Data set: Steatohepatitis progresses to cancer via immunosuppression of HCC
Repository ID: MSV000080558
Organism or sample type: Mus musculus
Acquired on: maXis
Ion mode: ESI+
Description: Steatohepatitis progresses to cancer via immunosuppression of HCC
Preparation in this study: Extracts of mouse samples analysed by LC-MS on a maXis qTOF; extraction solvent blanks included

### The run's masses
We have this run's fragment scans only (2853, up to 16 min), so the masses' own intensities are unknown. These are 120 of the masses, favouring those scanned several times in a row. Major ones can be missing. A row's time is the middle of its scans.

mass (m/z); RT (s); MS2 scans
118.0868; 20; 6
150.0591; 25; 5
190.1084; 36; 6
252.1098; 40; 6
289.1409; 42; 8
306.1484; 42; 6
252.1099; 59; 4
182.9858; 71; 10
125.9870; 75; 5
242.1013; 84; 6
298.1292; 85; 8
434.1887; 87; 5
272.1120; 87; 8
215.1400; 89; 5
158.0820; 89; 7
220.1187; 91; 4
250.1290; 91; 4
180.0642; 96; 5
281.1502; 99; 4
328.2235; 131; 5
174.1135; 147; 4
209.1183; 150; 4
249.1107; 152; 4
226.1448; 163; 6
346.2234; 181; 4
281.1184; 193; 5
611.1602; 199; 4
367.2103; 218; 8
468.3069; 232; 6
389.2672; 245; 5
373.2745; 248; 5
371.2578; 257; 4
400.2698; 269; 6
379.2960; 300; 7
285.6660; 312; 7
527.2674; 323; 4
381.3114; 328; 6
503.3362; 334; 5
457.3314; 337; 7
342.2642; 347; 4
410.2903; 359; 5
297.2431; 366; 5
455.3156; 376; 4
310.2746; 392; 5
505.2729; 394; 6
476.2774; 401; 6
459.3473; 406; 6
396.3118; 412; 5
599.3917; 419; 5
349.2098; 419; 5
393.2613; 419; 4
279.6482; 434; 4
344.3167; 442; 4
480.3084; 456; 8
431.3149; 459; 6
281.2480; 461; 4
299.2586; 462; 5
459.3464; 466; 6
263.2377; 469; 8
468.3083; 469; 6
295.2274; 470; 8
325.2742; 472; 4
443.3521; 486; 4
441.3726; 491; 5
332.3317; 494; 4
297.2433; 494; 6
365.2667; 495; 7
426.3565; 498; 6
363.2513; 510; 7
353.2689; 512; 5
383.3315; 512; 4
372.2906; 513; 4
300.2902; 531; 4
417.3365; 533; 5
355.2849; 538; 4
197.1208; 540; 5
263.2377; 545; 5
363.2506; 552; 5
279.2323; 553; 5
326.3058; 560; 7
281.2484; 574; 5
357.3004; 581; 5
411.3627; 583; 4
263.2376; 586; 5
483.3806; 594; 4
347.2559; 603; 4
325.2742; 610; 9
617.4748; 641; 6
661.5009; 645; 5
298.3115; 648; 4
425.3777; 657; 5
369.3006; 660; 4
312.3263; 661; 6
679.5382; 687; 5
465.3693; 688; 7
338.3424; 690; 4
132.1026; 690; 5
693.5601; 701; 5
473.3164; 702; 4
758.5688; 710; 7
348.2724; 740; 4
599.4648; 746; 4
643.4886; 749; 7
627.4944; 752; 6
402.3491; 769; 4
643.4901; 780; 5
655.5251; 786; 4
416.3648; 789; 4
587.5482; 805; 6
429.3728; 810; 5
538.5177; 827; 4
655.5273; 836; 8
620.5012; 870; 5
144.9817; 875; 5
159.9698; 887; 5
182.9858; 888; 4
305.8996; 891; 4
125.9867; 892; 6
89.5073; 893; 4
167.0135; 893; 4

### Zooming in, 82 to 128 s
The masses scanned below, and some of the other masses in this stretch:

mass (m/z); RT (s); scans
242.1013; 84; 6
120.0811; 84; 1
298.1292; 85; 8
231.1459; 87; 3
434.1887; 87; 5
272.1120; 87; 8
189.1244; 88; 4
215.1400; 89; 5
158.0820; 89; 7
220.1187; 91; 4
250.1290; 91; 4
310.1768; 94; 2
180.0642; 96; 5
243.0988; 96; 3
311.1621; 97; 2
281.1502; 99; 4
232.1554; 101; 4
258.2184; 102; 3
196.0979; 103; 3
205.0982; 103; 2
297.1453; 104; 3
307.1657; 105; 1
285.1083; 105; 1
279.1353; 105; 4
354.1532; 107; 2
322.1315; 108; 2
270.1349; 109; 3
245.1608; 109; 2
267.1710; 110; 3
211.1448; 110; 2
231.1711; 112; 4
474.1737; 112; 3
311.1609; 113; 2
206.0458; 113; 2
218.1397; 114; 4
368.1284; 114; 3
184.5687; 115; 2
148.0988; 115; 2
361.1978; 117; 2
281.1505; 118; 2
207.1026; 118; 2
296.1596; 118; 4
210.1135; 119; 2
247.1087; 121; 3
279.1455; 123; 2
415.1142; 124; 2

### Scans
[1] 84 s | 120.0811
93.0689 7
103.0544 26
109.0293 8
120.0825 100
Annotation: Composition C8H10N+; not identified further. Estimated probability 0.99.
Assigned peaks: 103.0544: C8H7+ loss of NH3

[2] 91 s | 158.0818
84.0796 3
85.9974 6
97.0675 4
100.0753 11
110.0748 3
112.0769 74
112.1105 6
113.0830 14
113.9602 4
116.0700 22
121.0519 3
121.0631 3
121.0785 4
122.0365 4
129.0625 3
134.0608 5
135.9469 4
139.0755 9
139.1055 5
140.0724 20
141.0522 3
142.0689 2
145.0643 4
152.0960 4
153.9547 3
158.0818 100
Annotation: Likely formula C7H11NO3 ([M+H]+, ion C7H12NO3+). Estimated probability 0.90.
Assigned peaks: 158.0818: C7H12NO3+ (precursor); 116.0700: C5H10NO2+ loss of C2H2O; 112.0769: C6H10NO+ loss of CH2O2; 100.0753: C5H10NO+ loss of C2H2O2
Possible structures for C7H11NO3 [M+H]+ (probability): N-acetylproline, CC(=O)N1CCCC1C(=O)O (0.25); CC1OC(=O)C2C1CON2C (0.03); other (0.72)

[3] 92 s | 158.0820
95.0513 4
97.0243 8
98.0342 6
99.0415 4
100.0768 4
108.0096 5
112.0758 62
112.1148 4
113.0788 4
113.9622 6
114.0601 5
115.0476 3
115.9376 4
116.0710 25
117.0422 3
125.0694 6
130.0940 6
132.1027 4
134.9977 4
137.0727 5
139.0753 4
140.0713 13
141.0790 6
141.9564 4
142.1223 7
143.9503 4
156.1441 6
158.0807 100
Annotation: Composition C7H12NO3+; not identified further. Estimated probability 0.99.
Assigned peaks: 158.0807: C7H12NO3+ (precursor); 140.0713: C7H10NO2+ loss of H2O; 116.0710: C5H10NO2+ loss of C2H2O; 112.0758: C6H10NO+ loss of CH2O2; 100.0768: C5H10NO+ loss of C2H2O2
Possible structures for C7H11NO3 [M+H]+ (probability): N-acetylproline, CC(=O)N1CCCC1C(=O)O (0.10); Furanomycin, CC1C=CC(C(N)C(=O)O)O1 (0.05); other (0.85)

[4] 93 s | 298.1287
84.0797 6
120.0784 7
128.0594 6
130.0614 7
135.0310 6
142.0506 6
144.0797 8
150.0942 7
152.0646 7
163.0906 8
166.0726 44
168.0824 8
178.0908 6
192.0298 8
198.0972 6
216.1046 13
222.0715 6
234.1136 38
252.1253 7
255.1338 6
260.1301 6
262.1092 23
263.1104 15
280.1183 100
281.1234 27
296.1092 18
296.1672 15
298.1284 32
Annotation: Composition C14H20NO6+; not identified further. Estimated probability 0.96.
Assigned peaks: 298.1284: C14H20NO6+ (precursor); 280.1183: C14H18NO5+ loss of H2O; 262.1092: C14H16NO4+ loss of 2 H2O; 234.1136: C13H16NO3+ loss of CH2O2 + H2O; 198.0972: C6H16NO6+; 142.0506: C6H8NO3+
Possible structures for C14H19NO6 [M+H]+ (probability): COc1ccc(C=NC2C(O)OC(CO)C(O)C2O)cc1 (0.09); CC1=C(C(=O)O)C(CCCCC(=O)O)C(C(=O)O)=C(C)N1 (0.04); other (0.87)

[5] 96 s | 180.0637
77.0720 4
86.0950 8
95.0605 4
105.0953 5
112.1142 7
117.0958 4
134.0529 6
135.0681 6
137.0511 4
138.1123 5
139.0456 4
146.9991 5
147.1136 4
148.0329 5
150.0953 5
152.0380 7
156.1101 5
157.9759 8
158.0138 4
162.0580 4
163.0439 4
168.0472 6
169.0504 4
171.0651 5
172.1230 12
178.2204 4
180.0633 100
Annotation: Composition C7H11NNaO3+; not identified further. This ion alone may not settle the call.

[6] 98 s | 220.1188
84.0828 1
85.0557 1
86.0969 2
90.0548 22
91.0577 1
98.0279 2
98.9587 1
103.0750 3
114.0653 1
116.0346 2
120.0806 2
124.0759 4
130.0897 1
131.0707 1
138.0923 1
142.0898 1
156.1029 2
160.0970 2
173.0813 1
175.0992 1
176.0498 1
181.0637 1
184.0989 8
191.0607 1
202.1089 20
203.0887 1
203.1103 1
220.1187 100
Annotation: pantothenic acid, CC(C)(CO)C(O)C(=O)NCCC(=O)O; C9H17NO5, [M+H]+. No standard was run. Estimated probability 0.90. Class: Organooxygen compounds.
Assigned peaks: 220.1187: C9H18NO5+ (precursor); 202.1089: C9H16NO4+ loss of H2O; 160.0970: C7H14NO3+ (piece *CNC(=O)C(O)C(C)(C)CO); 156.1029: C8H14NO2+ loss of CH2O2 + H2O; 138.0923: C8H12NO+; 124.0759: C7H10NO+; 120.0806: C8H10N+; 116.0346: C4H6NO3+ (piece *C(=O)NCCC(=O)O); 103.0750: C5H11O2+ (piece *C(O)C(C)(C)CO); 90.0548: C3H8NO2+; 86.0969: C5H12N+
Possible structures for C9H17NO5 [M+H]+ (probability): pantothenic acid, CC(C)(CO)C(O)C(=O)NCCC(=O)O (0.90); other (0.10)

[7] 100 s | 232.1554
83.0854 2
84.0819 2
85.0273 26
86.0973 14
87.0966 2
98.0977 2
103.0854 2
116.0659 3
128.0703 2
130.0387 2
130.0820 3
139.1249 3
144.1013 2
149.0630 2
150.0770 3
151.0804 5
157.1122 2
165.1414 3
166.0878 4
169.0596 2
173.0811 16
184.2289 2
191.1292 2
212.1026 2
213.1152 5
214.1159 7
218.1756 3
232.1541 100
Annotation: Lipid: CAR 4:0 (C11H21NO4, [M+H]+). The spectrum gives chain length, not branching or attachment site.
Assigned peaks: 232.1541: C11H22NO4+ (precursor); 191.1292: C9H19O4+ loss of C2H3N; 173.0811: C8H13O4+ loss of C3H9N; 150.0770: C5H12NO4+ loss of C6H10; 144.1013: C7H14NO2+ loss of C4H8O2; 128.0703: C6H10NO2+; 86.0973: C5H12N+; 84.0819: C5H10N+; 83.0854: C6H11+

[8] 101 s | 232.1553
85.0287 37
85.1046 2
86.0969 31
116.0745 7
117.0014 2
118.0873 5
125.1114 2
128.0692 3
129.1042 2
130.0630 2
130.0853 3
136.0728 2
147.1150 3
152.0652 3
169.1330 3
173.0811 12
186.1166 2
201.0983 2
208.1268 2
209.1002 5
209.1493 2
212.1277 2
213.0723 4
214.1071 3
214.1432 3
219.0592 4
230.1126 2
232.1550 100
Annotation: [M+H]+ of CAR 4:0, C11H21NO4 (rule-based lipid annotation).
Assigned peaks: 232.1550: C11H22NO4+ (precursor); 214.1432: C11H20NO3+ loss of H2O; 173.0811: C8H13O4+ loss of C3H9N; 118.0873: C5H12NO2+; 86.0969: C5H12N+; 85.0287: C4H5O2+

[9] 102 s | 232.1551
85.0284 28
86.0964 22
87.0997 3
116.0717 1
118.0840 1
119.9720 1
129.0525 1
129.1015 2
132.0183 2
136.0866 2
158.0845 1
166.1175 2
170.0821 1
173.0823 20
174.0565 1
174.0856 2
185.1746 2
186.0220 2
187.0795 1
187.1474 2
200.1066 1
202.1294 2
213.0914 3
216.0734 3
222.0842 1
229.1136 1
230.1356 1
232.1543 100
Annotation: Composition C11H22NO4+; not identified further. Estimated probability 0.99.
Assigned peaks: 232.1543: C11H22NO4+ (precursor); 173.0823: C8H13O4+ loss of C3H9N; 170.0821: C8H12NO3+; 116.0717: C5H10NO2+; 86.0964: C5H12N+; 85.0284: C4H5O2+

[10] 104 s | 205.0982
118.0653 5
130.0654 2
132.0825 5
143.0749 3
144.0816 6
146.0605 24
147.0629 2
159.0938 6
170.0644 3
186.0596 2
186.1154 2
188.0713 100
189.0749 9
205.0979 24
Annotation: [M+H]+ of Tryptophan (C11H12N2O2); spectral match. NC(Cc1c[nH]c2ccccc12)C(=O)O Alternative with the same formula: O=C(O)CNCc1c[nH]c2ccccc12. (Organoheterocyclic compounds > Indoles and derivatives).
Assigned peaks: 205.0979: C11H13N2O2+ (precursor); 188.0713: C11H10NO2+ loss of NH3; 146.0605: C9H8NO+ loss of C2H5NO; 144.0816: C10H10N+ loss of CH3NO2; 118.0653: C8H8N+ loss of C3H5NO2

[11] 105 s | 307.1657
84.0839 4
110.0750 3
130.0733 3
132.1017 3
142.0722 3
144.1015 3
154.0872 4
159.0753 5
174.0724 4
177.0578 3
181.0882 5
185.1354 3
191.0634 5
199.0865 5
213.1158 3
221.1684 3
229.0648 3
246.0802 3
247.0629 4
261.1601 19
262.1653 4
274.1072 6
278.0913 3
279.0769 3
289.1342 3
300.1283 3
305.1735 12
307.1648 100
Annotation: Tentative composition C16H23N2O4+.

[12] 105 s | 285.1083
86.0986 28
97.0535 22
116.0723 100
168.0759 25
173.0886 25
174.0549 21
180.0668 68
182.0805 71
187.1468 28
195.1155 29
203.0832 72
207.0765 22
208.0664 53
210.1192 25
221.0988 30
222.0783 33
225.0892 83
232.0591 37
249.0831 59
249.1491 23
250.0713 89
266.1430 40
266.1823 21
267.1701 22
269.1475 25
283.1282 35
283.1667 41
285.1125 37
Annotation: Composition C12H17N2O6+; not identified further. This scan alone may not settle the call.

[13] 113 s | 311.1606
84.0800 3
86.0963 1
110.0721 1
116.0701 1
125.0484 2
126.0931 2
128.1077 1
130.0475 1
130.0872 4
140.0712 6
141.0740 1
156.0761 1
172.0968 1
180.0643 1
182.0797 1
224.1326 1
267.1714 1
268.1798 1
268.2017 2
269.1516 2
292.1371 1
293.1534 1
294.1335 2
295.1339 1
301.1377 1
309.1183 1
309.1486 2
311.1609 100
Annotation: Likely formula C15H22N2O5 ([M+H]+, ion C15H23N2O5+). Estimated probability 0.74.
Assigned peaks: 311.1609: C15H23N2O5+ (precursor); 294.1335: C15H20NO5+ loss of NH3; 269.1516: C13H21N2O4+ loss of C2H2O; 267.1714: C14H23N2O3+ loss of CO2; 172.0968: C8H14NO3+; 140.0712: C7H10NO2+; 130.0872: C6H12NO2+; 128.1077: C7H14NO+; 125.0484: C6H7NO2+•; 116.0701: C5H10NO2+; 86.0963: C5H12N+; 84.0800: C5H10N+
Possible structures for C15H23N2O5 [M]+ (probability): COc1cc(CO)c[n+](CCCCC(NC(C)=O)C(=O)O)c1 (0.18); other (0.82)

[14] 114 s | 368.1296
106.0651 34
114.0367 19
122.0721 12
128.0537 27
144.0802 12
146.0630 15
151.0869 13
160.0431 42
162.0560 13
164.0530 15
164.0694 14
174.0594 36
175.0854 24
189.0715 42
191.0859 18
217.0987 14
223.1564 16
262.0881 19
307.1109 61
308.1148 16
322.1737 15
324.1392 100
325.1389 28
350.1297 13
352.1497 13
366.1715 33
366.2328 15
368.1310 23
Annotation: Likely formula C16H21N3O5S ([M+H]+, ion C16H22N3O5S+). Estimated probability 0.91. Class: Carboxylic acids and derivatives.
Assigned peaks: 368.1310: C16H22N3O5S+ (precursor); 324.1392: C15H22N3O3S+ loss of CO2; 307.1109: C15H19N2O3S+ loss of CH3NO2; 223.1564: C13H21NO2+•; 217.0987: C12H13N2O2+; 174.0594: C7H12NO2S+; 164.0530: C9H10NS+; 162.0560: C9H8NO2+; 160.0431: C6H10NO2S+; 151.0869: C8H11N2O+; 146.0630: C6H12NOS+; 144.0802: C10H10N+; 128.0537: C6H10NS+; 122.0721: C6H8N3+; 114.0367: C5H8NS+; 106.0651: C7H8N+
Possible structures for C16H21N3O5S [M+H]+ (probability): CC1(C)SC(C(NC(=O)C(N)c2ccccc2)C(=O)O)NC1C(=O)O (0.51); other (0.49)

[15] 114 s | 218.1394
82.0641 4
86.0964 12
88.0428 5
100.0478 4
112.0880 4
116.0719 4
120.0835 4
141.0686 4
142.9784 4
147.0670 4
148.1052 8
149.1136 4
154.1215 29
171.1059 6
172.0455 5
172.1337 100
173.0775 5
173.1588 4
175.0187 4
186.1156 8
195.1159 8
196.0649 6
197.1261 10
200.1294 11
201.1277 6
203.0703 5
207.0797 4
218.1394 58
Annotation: Composition C10H20NO4+; not identified further. Estimated probability 1.00. Class: Carboxylic acids and derivatives.
Assigned peaks: 218.1394: C10H20NO4+ (precursor); 200.1294: C10H18NO3+ loss of H2O; 172.1337: C9H18NO2+ loss of CH2O2; 86.0964: C5H12N+

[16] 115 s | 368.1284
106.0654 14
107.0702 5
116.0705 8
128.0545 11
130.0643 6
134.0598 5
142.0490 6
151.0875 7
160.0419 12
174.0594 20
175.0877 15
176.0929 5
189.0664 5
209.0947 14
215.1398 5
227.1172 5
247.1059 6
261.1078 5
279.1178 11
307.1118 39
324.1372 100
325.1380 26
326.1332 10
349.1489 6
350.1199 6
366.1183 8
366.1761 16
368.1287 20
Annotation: Likely formula C16H21N3O5S ([M+H]+, ion C16H22N3O5S+). Estimated probability 0.94. Class: Carboxylic acids and derivatives.
Assigned peaks: 368.1287: C16H22N3O5S+ (precursor); 324.1372: C15H22N3O3S+ loss of CO2; 307.1118: C15H19N2O3S+ loss of CH3NO2; 279.1178: C14H19N2O2S+ loss of C2H3NO3; 261.1078: C14H17N2OS+; 227.1172: C14H15N2O+; 215.1398: C10H19N2O3+; 189.0664: C10H9N2O2+; 175.0877: C10H11N2O+; 174.0594: C7H12NO2S+; 151.0875: C8H11N2O+; 134.0598: C8H8NO+; 116.0705: C5H10NO2+; 106.0654: C7H8N+
Possible structures for C16H21N3O5S [M+H]+ (probability): CC1(C)SC(C(NC(=O)C(N)c2ccccc2)C(=O)O)NC1C(=O)O (0.51); other (0.49)

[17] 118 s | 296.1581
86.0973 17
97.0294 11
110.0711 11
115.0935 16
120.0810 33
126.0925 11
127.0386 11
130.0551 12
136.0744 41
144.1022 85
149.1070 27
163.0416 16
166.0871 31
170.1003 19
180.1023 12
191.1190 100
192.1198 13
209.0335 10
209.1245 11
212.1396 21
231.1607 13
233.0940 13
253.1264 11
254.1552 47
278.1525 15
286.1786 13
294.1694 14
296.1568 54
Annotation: Likely formula C12H23N3O4 ([M+Na]+, ion C12H23N3NaO4+). This ion alone may not settle the call. Estimated probability 0.77.
Assigned peaks: 296.1568: C12H23N3NaO4+ (precursor); 212.1396: C10H18N3O2+ loss of C2H5NaO2; 191.1190: C11H15N2O+; 180.1023: C10H14NO2+; 166.0871: C9H12NO2+; 149.1070: C9H13N2+; 144.1022: C7H14NO2+; 136.0744: C6H11NNaO+; 127.0386: C6H7O3+; 126.0925: C7H12NO+; 120.0810: C8H10N+; 110.0711: C5H8N3+; 97.0294: C5H5O2+; 86.0973: C5H12N+

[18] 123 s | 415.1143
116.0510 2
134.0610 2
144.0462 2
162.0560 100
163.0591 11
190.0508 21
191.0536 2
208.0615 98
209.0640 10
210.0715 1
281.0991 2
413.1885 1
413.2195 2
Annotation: Composition C20H19N2O8+; not identified further. Estimated probability 0.98.
Assigned peaks: 208.0615: C10H10NO4+; 190.0508: C10H8NO3+; 162.0560: C9H8NO2+

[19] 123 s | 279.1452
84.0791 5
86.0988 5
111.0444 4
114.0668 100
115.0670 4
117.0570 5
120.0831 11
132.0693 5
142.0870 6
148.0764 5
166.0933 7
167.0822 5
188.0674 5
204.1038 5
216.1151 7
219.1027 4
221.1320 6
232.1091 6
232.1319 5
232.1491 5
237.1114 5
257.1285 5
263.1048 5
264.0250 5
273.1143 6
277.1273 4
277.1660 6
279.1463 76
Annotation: Tentative composition C13H19N4O3+. Estimated probability 0.69.
Assigned peaks: 279.1463: C13H19N4O3+ (precursor); 232.1091: C12H14N3O2+ loss of CH5NO; 167.0822: C8H11N2O2+; 148.0764: C9H10NO+; 142.0870: C7H12NO2+; 114.0668: C4H8N3O+

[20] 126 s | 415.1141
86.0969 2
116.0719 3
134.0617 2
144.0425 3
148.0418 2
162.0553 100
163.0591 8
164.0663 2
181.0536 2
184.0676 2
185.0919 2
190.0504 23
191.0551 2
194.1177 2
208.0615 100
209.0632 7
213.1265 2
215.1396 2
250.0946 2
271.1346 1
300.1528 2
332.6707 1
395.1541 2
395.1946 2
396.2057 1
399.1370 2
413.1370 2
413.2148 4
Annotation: Composition C20H19N2O8+; not identified further. Estimated probability 0.98.
Assigned peaks: 208.0615: C10H10NO4+; 190.0504: C10H8NO3+; 162.0553: C9H8NO2+

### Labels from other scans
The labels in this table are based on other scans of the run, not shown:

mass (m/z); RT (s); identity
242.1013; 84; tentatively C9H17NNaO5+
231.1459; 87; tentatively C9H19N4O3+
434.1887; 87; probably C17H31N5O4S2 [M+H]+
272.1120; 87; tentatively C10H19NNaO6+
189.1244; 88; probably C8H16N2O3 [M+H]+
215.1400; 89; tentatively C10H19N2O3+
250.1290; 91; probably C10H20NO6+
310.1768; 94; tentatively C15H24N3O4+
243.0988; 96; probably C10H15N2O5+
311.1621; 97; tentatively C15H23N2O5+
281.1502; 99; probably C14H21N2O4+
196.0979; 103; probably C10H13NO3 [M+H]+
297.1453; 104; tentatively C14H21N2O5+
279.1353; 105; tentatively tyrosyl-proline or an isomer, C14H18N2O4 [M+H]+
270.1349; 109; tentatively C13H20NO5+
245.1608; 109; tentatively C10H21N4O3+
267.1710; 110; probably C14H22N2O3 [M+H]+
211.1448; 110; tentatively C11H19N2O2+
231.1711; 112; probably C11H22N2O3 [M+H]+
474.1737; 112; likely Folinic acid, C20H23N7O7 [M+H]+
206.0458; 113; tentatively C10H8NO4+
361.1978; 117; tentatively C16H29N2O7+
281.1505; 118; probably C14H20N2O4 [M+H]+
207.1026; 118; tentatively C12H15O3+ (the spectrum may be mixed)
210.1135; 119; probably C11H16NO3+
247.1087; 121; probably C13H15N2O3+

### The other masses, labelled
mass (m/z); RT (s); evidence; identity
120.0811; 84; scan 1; C8H10N+
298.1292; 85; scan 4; C14H20NO6+
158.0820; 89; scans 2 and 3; probably C7H11NO3 [M+H]+
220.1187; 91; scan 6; pantothenic acid, C9H17NO5 [M+H]+
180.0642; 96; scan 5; probably C7H11NNaO3+
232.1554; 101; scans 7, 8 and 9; CAR 4:0, C11H21NO4 [M+H]+
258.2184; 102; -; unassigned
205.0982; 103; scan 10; putatively Tryptophan or an isomer, C11H12N2O2 [M+H]+
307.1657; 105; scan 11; tentatively C16H23N2O4+
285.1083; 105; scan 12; probably C12H17N2O6+
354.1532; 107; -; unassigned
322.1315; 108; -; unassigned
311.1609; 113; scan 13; probably C15H22N2O5 [M+H]+
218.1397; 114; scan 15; C10H20NO4+
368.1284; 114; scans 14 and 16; probably C16H21N3O5S [M+H]+
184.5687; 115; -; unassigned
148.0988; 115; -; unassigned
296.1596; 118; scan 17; probably C12H23N3O4 [M+Na]+
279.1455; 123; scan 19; tentatively C13H19N4O3+
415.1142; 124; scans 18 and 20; C20H19N2O8+